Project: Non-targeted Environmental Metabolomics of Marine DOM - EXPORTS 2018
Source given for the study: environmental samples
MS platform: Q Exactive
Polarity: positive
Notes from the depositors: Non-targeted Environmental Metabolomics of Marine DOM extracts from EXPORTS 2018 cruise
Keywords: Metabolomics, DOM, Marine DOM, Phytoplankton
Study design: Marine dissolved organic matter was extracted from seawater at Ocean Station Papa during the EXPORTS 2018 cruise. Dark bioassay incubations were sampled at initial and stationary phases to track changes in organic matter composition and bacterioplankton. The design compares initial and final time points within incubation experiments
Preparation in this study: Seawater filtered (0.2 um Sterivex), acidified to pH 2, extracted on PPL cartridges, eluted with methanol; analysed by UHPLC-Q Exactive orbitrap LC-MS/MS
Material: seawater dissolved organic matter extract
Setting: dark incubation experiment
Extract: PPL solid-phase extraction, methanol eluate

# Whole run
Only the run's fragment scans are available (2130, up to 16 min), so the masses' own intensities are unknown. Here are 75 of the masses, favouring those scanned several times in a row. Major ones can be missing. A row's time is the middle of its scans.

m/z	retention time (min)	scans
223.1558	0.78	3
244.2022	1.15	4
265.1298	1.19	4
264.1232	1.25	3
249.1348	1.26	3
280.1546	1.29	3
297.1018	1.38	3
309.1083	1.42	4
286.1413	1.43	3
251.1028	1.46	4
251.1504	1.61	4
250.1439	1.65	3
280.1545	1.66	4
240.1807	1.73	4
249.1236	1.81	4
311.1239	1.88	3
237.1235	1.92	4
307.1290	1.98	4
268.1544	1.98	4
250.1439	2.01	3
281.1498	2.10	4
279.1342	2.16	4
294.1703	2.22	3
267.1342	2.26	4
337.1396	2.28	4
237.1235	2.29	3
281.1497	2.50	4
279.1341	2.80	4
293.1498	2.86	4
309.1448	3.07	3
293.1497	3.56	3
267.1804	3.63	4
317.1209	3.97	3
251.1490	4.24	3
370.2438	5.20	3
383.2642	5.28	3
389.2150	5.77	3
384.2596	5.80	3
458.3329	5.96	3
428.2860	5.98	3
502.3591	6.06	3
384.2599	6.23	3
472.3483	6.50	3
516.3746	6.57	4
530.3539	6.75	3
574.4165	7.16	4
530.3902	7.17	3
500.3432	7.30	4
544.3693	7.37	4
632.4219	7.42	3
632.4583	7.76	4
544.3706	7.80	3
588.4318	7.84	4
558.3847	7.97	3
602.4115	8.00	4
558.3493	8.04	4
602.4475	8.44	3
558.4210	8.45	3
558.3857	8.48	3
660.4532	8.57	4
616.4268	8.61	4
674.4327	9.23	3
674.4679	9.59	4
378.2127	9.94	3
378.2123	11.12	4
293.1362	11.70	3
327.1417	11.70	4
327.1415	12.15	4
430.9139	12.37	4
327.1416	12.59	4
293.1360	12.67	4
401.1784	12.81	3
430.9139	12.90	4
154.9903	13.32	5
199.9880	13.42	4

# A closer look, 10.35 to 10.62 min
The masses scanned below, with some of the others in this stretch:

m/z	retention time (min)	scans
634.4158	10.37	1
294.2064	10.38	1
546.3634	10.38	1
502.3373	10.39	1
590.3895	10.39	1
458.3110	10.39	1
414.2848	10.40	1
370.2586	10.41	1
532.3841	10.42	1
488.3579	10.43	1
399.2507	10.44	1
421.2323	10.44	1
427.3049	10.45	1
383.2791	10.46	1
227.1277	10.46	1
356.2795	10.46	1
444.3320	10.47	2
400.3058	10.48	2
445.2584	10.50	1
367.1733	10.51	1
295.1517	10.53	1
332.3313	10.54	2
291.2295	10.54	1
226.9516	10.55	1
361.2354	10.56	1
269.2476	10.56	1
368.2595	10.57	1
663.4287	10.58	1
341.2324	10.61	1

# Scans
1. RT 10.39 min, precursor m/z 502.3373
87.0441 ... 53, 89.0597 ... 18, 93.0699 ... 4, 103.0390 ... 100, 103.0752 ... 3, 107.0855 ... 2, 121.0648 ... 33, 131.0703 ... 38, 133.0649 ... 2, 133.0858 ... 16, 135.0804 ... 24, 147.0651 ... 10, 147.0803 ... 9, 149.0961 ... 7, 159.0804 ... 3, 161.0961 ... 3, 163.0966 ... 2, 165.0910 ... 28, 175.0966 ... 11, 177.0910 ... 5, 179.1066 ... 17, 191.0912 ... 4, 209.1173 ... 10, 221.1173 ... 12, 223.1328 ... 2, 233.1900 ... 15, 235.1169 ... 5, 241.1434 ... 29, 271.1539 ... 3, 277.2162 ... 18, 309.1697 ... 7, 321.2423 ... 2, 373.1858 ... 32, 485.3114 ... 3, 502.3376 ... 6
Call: [M+NH4]+ of C26H44O8; best candidate, uncertain: CC(C)(C)CC(C)(C)c1ccc(OCCOCCOCCOCCOCCOCC(=O)O)cc1. (p = 0.59).
Structure candidates for C26H44O8 [M+NH4]+, most likely first: CC(C)(C)CC(C)(C)c1ccc(OCCOCCOCCOCCOCCOCC(=O)O)cc1 0.59 | CCCCCCCCc1ccc(OCCOCCOCCOCCOCCOCC(=O)O)cc1 0.12 | CCCCCC(C)(C)c1ccc(OCCOCCOCCOCCOCCOCC(=O)O)cc1 0.03 | something else 0.26
Annotated peaks: 87.0441 C4H7O2+ | 89.0597 C4H9O2+ | 103.0390 C4H7O3+ | 121.0648 C8H9O+ | 131.0703 C6H11O3+ | 133.0858 C6H13O3+ | 135.0804 C9H11O+ | 147.0651 C6H11O4+ | 147.0803 C10H11O+ | 149.0961 C10H13O+ | 165.0910 C10H13O2+ | 175.0966 C8H15O4+ | 177.0910 C11H13O2+ | 179.1066 C11H15O2+ | 191.0912 C8H15O5+ | 209.1173 C12H17O3+ | 221.1173 C13H17O3+ | 233.1900 C16H25O+ | 235.1169 C10H19O6+ | 241.1434 C13H21O4+ | 277.2162 C18H29O2+ | 373.1858 C18H29O8+ | 502.3376 C26H48NO8+ (precursor)

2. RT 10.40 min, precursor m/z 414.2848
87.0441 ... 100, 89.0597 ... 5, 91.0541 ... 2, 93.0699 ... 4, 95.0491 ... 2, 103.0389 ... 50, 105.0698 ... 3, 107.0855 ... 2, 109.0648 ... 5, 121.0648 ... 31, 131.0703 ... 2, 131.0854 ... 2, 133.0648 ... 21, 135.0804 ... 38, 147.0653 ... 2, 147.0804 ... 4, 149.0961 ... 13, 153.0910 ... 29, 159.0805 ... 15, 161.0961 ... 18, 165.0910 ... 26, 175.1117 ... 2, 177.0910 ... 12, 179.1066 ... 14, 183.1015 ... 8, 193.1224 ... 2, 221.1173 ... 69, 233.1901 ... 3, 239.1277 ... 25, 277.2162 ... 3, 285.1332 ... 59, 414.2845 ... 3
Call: Ion C22H40NO6+, likely [M+NH4]+ of C22H36O6; structure open. (p = 0.87).
Structure candidates for C22H36O6 [M+NH4]+, most likely first: CC(C)(C)CC(C)(C)c1ccc(OCCOCCOCCOCC(=O)O)cc1 (in silico) 0.11 | 2-[2-[2-[2-(4-octylphenoxy)ethoxy]ethoxy]ethoxy]acetic acid, CCCCCCCCc1ccc(OCCOCCOCCOCC(=O)O)cc1 0.08 | CCCCCC(C)(C)c1ccc(OCCOCCOCCOCC(=O)O)cc1 0.05 | something else 0.76
Annotated peaks: 87.0441 C4H7O2+ | 93.0699 C7H9+ | 103.0389 C4H7O3+ | 109.0648 C7H9O+ | 121.0648 C8H9O+ | 133.0648 C9H9O+ | 135.0804 C9H11O+ | 149.0961 C10H13O+ | 153.0910 C9H13O2+ | 159.0805 C11H11O+ | 161.0961 C11H13O+ | 165.0910 C10H13O2+ | 177.0910 C11H13O2+ | 179.1066 C11H15O2+ | 183.1015 C10H15O3+ | 221.1173 C13H17O3+ | 239.1277 C13H19O4+ | 285.1332 C14H21O6+ | 414.2845 C22H40NO6+ (precursor)

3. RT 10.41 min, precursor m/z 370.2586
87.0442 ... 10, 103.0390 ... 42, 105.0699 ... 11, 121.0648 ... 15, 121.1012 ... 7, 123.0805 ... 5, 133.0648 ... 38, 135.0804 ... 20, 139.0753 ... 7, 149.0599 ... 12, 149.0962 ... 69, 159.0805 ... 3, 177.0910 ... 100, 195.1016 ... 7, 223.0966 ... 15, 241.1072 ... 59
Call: Ion C20H36NO5+, likely [M+NH4]+ of C20H32O5; structure open. (p = 0.85).
Structure candidates for C20H32O5 [M+NH4]+, most likely first: CC(C)(C)CC(C)(C)c1ccc(OCCOCCOCC(=O)O)cc1 (in silico) 0.13 | CCCCCC(C)(C)c1ccc(OCCOCCOCC(=O)O)cc1 0.10 | 2-[2-[2-(4-octylphenoxy)ethoxy]ethoxy]acetic acid, CCCCCCCCc1ccc(OCCOCCOCC(=O)O)cc1 0.03 | something else 0.74
Annotated peaks: 87.0442 C4H7O2+ | 103.0390 C4H7O3+ | 105.0699 C8H9+ | 121.0648 C8H9O+ | 121.1012 C9H13+ | 123.0805 C8H11O+ | 133.0648 C9H9O+ | 135.0804 C9H11O+ | 139.0753 C8H11O2+ | 149.0599 C9H9O2+ | 149.0962 C10H13O+ | 177.0910 C11H13O2+ | 195.1016 C11H15O3+ | 241.1072 C12H17O5+

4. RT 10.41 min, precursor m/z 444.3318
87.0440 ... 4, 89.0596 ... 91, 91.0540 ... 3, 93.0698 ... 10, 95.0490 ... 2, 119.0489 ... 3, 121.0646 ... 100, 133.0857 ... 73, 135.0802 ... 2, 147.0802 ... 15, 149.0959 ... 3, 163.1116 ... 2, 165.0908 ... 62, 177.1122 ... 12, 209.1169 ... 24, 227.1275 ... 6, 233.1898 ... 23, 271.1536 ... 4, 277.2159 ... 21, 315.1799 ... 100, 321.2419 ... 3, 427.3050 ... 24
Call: Likely CC(C)(C)CC(C)(C)c1ccc(OCCOCCOCCOCCOCCO)cc1 (C24H42O6, [M+NH4]+). (p = 0.77).
Structure candidates for C24H42O6 [M+NH4]+, most likely first: CC(C)(C)CC(C)(C)c1ccc(OCCOCCOCCOCCOCCO)cc1 0.77 | something else 0.23
Annotated peaks: 87.0440 C4H7O2+ | 93.0698 C7H9+ | 121.0646 C8H9O+ | 147.0802 C10H11O+ | 165.0908 C10H13O2+ | 209.1169 C12H17O3+ | 227.1275 C12H19O4+ | 233.1898 C16H25O+ | 315.1799 C16H27O6+ | 427.3050 C24H43O6+

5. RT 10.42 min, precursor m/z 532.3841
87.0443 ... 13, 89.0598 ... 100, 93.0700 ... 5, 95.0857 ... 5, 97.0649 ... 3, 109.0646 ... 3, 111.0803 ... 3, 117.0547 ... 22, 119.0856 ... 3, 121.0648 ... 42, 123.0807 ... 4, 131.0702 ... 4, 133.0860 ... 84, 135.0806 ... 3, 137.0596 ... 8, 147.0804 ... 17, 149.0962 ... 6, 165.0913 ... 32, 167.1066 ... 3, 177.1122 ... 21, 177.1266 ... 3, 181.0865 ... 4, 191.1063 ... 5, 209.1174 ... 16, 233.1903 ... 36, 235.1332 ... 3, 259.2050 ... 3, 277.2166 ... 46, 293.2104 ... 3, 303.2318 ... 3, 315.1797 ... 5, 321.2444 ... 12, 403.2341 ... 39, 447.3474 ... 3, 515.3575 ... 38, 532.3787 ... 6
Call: Likely CC(C)(C)CC(C)(C)c1ccc(OCCOCCOCCOCCOCCOCCOCCO)cc1 (C28H50O8, [M+NH4]+). (p = 0.74).
Structure candidates for C28H50O8 [M+NH4]+, most likely first: CC(C)(C)CC(C)(C)c1ccc(OCCOCCOCCOCCOCCOCCOCCO)cc1 0.74 | something else 0.26
Annotated peaks: 87.0443 C4H7O2+ | 93.0700 C7H9+ | 95.0857 C7H11+ | 117.0547 C5H9O3+ | 121.0648 C8H9O+ | 137.0596 C8H9O2+ | 147.0804 C10H11O+ | 149.0962 C10H13O+ | 165.0913 C10H13O2+ | 181.0865 C10H13O3+ | 191.1063 C12H15O2+ | 209.1174 C12H17O3+ | 233.1903 C16H25O+ | 277.2166 C18H29O2+ | 315.1797 C16H27O6+ | 403.2341 C20H35O8+ | 515.3575 C28H51O8+ | 532.3787 C28H54NO8+ (precursor)

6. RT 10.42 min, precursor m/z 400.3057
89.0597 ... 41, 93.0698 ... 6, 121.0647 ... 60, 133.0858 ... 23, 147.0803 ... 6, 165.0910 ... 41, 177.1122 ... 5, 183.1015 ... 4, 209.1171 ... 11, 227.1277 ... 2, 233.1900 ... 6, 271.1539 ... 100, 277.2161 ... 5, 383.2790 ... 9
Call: Likely Triton X-45(n=4), CC(C)(C)CC(C)(C)c1ccc(OCCOCCOCCOCCO)cc1 (C22H38O5, [M+NH4]+). (p = 0.79).
Structure candidates for C22H38O5 [M+NH4]+, most likely first: Triton X-45(n=4), CC(C)(C)CC(C)(C)c1ccc(OCCOCCOCCOCCO)cc1 0.79 | something else 0.21
Annotated peaks: 93.0698 C7H9+ | 121.0647 C8H9O+ | 147.0803 C10H11O+ | 165.0910 C10H13O2+ | 209.1171 C12H17O3+ | 271.1539 C14H23O5+ | 383.2790 C22H39O5+

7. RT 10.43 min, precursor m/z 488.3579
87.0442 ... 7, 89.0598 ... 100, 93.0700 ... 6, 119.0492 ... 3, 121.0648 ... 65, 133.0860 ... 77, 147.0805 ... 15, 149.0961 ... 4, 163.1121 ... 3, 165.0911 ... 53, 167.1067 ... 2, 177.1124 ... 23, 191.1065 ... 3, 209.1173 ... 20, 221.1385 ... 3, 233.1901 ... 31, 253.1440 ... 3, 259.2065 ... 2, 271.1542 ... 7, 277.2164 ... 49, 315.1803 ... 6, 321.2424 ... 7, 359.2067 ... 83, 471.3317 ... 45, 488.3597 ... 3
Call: Likely CC(C)(C)CC(C)(C)c1ccc(OCCOCCOCCOCCOCCOCCO)cc1 (C26H46O7, [M+NH4]+). (p = 0.78).
Structure candidates for C26H46O7 [M+NH4]+, most likely first: CC(C)(C)CC(C)(C)c1ccc(OCCOCCOCCOCCOCCOCCO)cc1 0.78 | something else 0.22
Annotated peaks: 87.0442 C4H7O2+ | 93.0700 C7H9+ | 121.0648 C8H9O+ | 147.0805 C10H11O+ | 149.0961 C10H13O+ | 165.0911 C10H13O2+ | 209.1173 C12H17O3+ | 233.1901 C16H25O+ | 271.1542 C14H23O5+ | 315.1803 C16H27O6+ | 359.2067 C18H31O7+ | 471.3317 C26H47O7+ | 488.3597 C26H50NO7+ (precursor)

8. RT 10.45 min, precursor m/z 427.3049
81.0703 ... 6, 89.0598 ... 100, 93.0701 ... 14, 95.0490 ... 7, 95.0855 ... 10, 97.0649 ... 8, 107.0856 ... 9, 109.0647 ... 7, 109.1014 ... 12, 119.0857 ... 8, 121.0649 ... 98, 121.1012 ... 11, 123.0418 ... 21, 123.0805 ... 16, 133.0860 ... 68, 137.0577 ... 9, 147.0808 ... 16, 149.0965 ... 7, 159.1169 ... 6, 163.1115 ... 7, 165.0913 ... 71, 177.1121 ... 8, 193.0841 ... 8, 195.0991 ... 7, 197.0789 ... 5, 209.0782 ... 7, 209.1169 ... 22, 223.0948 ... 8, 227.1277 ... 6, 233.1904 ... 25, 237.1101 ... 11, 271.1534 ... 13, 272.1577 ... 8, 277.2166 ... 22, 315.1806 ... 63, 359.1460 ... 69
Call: Elutes with scan 4, and the two masses fit one molecule, C24H42O6, as [M+NH4]+ there and [M+H]+ here. Tentatively CC(C)(C)CC(C)(C)c1ccc(OCCOCCOCCOCCOCCO)cc1 or a related isomer (C24H42O6, [M+H]+). (p = 0.51).
Structure candidates for C24H42O6 [M+H]+, most likely first: CC(C)(C)CC(C)(C)c1ccc(OCCOCCOCCOCCOCCO)cc1 0.27 | CCCCCCCCc1ccc(OCCOCCOCCOCCOCCO)cc1 0.03 | something else 0.70
Annotated peaks: 81.0703 C6H9+ | 93.0701 C7H9+ | 95.0490 C6H7O+ | 95.0855 C7H11+ | 97.0649 C6H9O+ | 107.0856 C8H11+ | 109.0647 C7H9O+ | 109.1014 C8H13+ | 119.0857 C9H11+ | 121.0649 C8H9O+ | 121.1012 C9H13+ | 123.0805 C8H11O+ | 147.0808 C10H11O+ | 149.0965 C10H13O+ | 159.1169 C12H15+ | 163.1115 C11H15O+ | 165.0913 C10H13O2+ | 209.1169 C12H17O3+ | 227.1277 C12H19O4+ | 233.1904 C16H25O+ | 271.1534 C14H23O5+ | 277.2166 C18H29O2+ | 315.1806 C16H27O6+

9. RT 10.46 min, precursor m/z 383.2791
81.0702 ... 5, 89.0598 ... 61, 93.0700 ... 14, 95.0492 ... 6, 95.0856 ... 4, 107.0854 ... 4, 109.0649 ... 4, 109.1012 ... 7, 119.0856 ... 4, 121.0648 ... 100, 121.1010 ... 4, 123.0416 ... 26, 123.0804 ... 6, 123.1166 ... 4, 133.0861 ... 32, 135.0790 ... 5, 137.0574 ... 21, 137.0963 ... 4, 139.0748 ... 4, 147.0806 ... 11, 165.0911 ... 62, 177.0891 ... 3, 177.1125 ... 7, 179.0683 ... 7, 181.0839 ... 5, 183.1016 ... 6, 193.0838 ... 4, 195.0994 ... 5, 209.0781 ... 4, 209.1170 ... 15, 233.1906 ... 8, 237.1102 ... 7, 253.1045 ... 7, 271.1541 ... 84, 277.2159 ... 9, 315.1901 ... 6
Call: Elutes with scan 6, and the two masses fit one molecule, C22H38O5, as [M+NH4]+ there and [M+H]+ here. Tentatively Triton X-45(n=4), CC(C)(C)CC(C)(C)c1ccc(OCCOCCOCCOCCO)cc1 or a related isomer (C22H38O5, [M+H]+). (p = 0.51).
Structure candidates for C22H38O5 [M+H]+, most likely first: Triton X-45(n=4), CC(C)(C)CC(C)(C)c1ccc(OCCOCCOCCOCCO)cc1 0.29 | something else 0.71
Annotated peaks: 81.0702 C6H9+ | 93.0700 C7H9+ | 95.0492 C6H7O+ | 95.0856 C7H11+ | 107.0854 C8H11+ | 109.1012 C8H13+ | 121.0648 C8H9O+ | 123.0804 C8H11O+ | 139.0748 C8H11O2+ | 147.0806 C10H11O+ | 165.0911 C10H13O2+ | 183.1016 C10H15O3+ | 209.1170 C12H17O3+ | 233.1906 C16H25O+ | 271.1541 C14H23O5+ | 277.2159 C18H29O2+

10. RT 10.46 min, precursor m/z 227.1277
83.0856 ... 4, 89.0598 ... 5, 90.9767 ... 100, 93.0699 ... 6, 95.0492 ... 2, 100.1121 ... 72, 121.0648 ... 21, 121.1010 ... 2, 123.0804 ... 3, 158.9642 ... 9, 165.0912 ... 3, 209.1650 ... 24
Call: Best ion formula, uncertain: C12H19O4+. Some main peaks are unassigned, so the spectrum may be mixed.

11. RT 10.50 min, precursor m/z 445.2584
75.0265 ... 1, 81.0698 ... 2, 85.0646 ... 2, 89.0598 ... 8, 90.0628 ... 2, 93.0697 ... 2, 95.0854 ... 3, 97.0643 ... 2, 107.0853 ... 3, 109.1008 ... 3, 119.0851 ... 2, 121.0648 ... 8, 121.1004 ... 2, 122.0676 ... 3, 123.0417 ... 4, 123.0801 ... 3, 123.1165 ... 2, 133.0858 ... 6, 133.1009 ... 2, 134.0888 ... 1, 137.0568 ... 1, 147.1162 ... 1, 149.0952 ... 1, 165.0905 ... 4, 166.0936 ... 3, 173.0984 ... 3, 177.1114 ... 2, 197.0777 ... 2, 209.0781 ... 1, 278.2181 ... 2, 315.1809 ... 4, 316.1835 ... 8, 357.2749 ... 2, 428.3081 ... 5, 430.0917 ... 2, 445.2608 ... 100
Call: Small ions: 133.1009 C10H13+, 133.0858 C6H13O3+, 123.1165 C9H15+, 123.0801 C8H11O+, 121.0648 C8H9O+, 119.0851 C9H11+, 109.1008 C8H13+, 107.0853 C8H11+, 97.0643 C6H9O+, 95.0854 C7H11+, 93.0697 C7H9+, 89.0598 C4H9O2+, 85.0646 C5H9O+, 81.0698 C6H9+.

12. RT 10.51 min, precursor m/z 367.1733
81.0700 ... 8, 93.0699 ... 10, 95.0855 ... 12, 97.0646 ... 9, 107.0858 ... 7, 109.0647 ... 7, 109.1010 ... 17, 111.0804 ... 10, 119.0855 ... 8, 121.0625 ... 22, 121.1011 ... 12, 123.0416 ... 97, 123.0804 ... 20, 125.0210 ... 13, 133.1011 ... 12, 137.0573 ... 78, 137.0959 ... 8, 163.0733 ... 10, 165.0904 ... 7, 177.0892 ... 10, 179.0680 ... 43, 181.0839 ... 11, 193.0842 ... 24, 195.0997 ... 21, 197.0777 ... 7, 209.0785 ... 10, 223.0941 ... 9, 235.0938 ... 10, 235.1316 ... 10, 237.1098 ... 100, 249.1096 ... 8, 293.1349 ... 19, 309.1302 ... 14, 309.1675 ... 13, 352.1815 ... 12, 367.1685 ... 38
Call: Best ion formula, uncertain: C17H28NaO7+. (p = 0.76).
Annotated peaks: 81.0700 C6H9+ | 93.0699 C7H9+ | 95.0855 C7H11+ | 97.0646 C6H9O+ | 107.0858 C8H11+ | 109.0647 C7H9O+ | 109.1010 C8H13+ | 111.0804 C7H11O+ | 119.0855 C9H11+ | 121.0625 C6H10NaO+ | 121.1011 C9H13+ | 123.0416 C5H8NaO2+ | 123.0804 C8H11O+ | 125.0210 C4H6NaO3+ | 133.1011 C10H13+ | 137.0573 C6H10NaO2+ | 137.0959 C9H13O+ | 163.0733 C8H12NaO2+ | 165.0904 C10H13O2+ | 177.0892 C9H14NaO2+ | 179.0680 C8H12NaO3+ | 181.0839 C8H14NaO3+ | 193.0842 C9H14NaO3+ | 195.0997 C9H16NaO3+ | 197.0777 C8H14NaO4+ | 209.0785 C9H14NaO4+ | 223.0941 C10H16NaO4+ | 235.0938 C11H16NaO4+ | 237.1098 C11H18NaO4+ | 249.1096 C12H18NaO4+ | 309.1302 C14H22NaO6+ | 309.1675 C15H26NaO5+ | 367.1685 C17H28NaO7+ (precursor)

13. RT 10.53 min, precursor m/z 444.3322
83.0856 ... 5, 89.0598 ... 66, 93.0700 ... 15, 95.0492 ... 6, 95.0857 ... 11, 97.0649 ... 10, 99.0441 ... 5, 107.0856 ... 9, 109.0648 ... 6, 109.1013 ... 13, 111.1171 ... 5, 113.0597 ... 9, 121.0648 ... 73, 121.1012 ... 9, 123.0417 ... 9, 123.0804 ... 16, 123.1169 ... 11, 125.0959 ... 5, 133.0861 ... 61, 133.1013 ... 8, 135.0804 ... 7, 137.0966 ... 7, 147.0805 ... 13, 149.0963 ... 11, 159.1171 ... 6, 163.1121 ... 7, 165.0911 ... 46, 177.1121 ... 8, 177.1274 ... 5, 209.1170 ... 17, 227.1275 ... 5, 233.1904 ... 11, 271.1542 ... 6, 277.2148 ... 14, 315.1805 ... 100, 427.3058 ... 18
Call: [M+NH4]+ of C24H42O6; best candidate, uncertain: CC(C)(C)CC(C)(C)c1ccc(OCCOCCOCCOCCOCCO)cc1. (p = 0.55).
Structure candidates for C24H42O6 [M+NH4]+, most likely first: CC(C)(C)CC(C)(C)c1ccc(OCCOCCOCCOCCOCCO)cc1 0.55 | something else 0.45
Annotated peaks: 83.0856 C6H11+ | 93.0700 C7H9+ | 95.0492 C6H7O+ | 95.0857 C7H11+ | 97.0649 C6H9O+ | 99.0441 C5H7O2+ | 107.0856 C8H11+ | 109.0648 C7H9O+ | 109.1013 C8H13+ | 111.1171 C8H15+ | 113.0597 C6H9O2+ | 121.0648 C8H9O+ | 121.1012 C9H13+ | 123.0804 C8H11O+ | 123.1169 C9H15+ | 125.0959 C8H13O+ | 133.1013 C10H13+ | 135.0804 C9H11O+ | 137.0966 C9H13O+ | 147.0805 C10H11O+ | 149.0963 C10H13O+ | 159.1171 C12H15+ | 163.1121 C11H15O+ | 165.0911 C10H13O2+ | 177.1274 C12H17O+ | 209.1170 C12H17O3+ | 227.1275 C12H19O4+ | 233.1904 C16H25O+ | 271.1542 C14H23O5+ | 315.1805 C16H27O6+ | 427.3058 C24H43O6+

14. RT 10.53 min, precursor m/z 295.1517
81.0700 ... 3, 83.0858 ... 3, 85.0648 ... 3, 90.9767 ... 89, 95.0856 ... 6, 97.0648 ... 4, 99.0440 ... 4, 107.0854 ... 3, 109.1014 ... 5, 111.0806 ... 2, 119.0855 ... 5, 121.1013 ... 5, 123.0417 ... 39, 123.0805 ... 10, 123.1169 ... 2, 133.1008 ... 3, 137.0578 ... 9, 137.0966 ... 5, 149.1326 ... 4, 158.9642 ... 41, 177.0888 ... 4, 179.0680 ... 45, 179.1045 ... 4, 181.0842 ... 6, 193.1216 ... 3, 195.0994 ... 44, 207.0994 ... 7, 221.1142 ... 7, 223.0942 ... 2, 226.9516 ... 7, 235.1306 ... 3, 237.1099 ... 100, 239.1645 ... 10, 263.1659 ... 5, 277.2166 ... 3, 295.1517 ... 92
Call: Best ion formula, uncertain: C14H24NaO5+. (p = 0.58).
Annotated peaks: 95.0856 C7H11+ | 109.1014 C8H13+ | 119.0855 C9H11+ | 121.1013 C9H13+ | 123.0417 C5H8NaO2+ | 123.0805 C8H11O+ | 137.0578 C6H10NaO2+ | 137.0966 C9H13O+ | 179.0680 C8H12NaO3+ | 181.0842 C8H14NaO3+ | 195.0994 C9H16NaO3+ | 207.0994 C10H16NaO3+ | 221.1142 C11H18NaO3+ | 237.1099 C11H18NaO4+ | 295.1517 C14H24NaO5+ (precursor)

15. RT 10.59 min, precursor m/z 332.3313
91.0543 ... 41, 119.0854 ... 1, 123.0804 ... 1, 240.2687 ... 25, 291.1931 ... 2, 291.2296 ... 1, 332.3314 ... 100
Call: Benzyl-dimethyl-tetradecylammonium, CCCCCCCCCCCCCC[N+](C)(C)Cc1ccccc1 or a close isomer (C23H42N, [M]+). (p = 0.97).
Annotated peaks: 91.0543 C7H7+ | 240.2687 C16H34N+ | 332.3314 C23H42N+ (precursor)

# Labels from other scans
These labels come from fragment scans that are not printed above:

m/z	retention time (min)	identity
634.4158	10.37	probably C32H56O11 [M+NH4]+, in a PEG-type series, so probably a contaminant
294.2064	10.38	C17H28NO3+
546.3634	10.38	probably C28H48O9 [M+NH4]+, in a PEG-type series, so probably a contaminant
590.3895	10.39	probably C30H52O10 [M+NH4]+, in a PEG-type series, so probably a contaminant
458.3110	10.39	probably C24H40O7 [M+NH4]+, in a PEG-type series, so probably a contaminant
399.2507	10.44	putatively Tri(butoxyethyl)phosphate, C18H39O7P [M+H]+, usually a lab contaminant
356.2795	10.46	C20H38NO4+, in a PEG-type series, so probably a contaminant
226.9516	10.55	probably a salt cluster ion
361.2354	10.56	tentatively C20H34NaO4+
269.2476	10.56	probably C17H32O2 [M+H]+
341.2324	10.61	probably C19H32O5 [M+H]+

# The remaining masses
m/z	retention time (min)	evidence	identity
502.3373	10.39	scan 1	tentatively CC(C)(C)CC(C)(C)c1ccc(OCCOCCOCCOCCOCCOCC(=O)O)cc1, C26H44O8 [M+NH4]+, usually a lab contaminant
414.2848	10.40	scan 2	probably C22H36O6 [M+NH4]+, in a PEG-type series, so probably a contaminant
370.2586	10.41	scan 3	probably C20H32O5 [M+NH4]+, in a PEG-type series, so probably a contaminant
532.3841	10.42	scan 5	likely CC(C)(C)CC(C)(C)c1ccc(OCCOCCOCCOCCOCCOCCOCCO)cc1, C28H50O8 [M+NH4]+, usually a lab contaminant
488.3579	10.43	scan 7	likely CC(C)(C)CC(C)(C)c1ccc(OCCOCCOCCOCCOCCOCCO)cc1, C26H46O7 [M+NH4]+, usually a lab contaminant
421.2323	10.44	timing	probably [M+Na]+ of the molecule that gives 399.2507 (putatively Tri(butoxyethyl)phosphate), usually a lab contaminant
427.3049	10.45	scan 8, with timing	probably [M+H]+ of the molecule that gives 444.3320 (likely CC(C)(C)CC(C)(C)c1ccc(OCCOCCOCCOCCOCCO)cc1), usually a lab contaminant
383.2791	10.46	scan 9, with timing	probably [M+H]+ of the molecule that gives 400.3058 (likely Triton X-45(n=4)), usually a lab contaminant
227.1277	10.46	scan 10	tentatively C12H19O4+ (the spectrum may be mixed)
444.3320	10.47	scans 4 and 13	likely CC(C)(C)CC(C)(C)c1ccc(OCCOCCOCCOCCOCCO)cc1, C24H42O6 [M+NH4]+, usually a lab contaminant
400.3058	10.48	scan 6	likely Triton X-45(n=4), C22H38O5 [M+NH4]+, usually a lab contaminant
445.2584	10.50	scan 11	not assigned
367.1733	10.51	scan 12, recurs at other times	tentatively C17H28NaO7+ (perhaps background, or a peak's tail)
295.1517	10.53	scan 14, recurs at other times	tentatively C14H24NaO5+ (perhaps background, or a peak's tail)
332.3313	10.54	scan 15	Benzyl-dimethyl-tetradecylammonium or an isomer, C23H42N [M]+, usually a lab contaminant
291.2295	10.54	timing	probably [M+Na]+ of the molecule that gives 269.2476 (C17H32O2)
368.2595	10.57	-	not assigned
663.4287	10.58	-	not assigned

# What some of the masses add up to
- At 10.44 min, 2 masses probably come from one molecule, putatively Tri(butoxyethyl)phosphate (C18H39O7P), usually a lab contaminant: 399.2507 [M+H]+ and 421.2323 [M+Na]+.
- At 10.47 min, 2 masses probably come from one molecule, likely CC(C)(C)CC(C)(C)c1ccc(OCCOCCOCCOCCOCCO)cc1 (C24H42O6), usually a lab contaminant: 444.3320 [M+NH4]+ and 427.3049 [M+H]+.
- At 10.48 min, 2 masses probably come from one molecule, likely Triton X-45(n=4) (C22H38O5), usually a lab contaminant: 400.3058 [M+NH4]+ and 383.2791 [M+H]+.
- At 10.56 min, 2 masses probably come from one molecule, C17H32O2: 269.2476 [M+H]+ and 291.2295 [M+Na]+.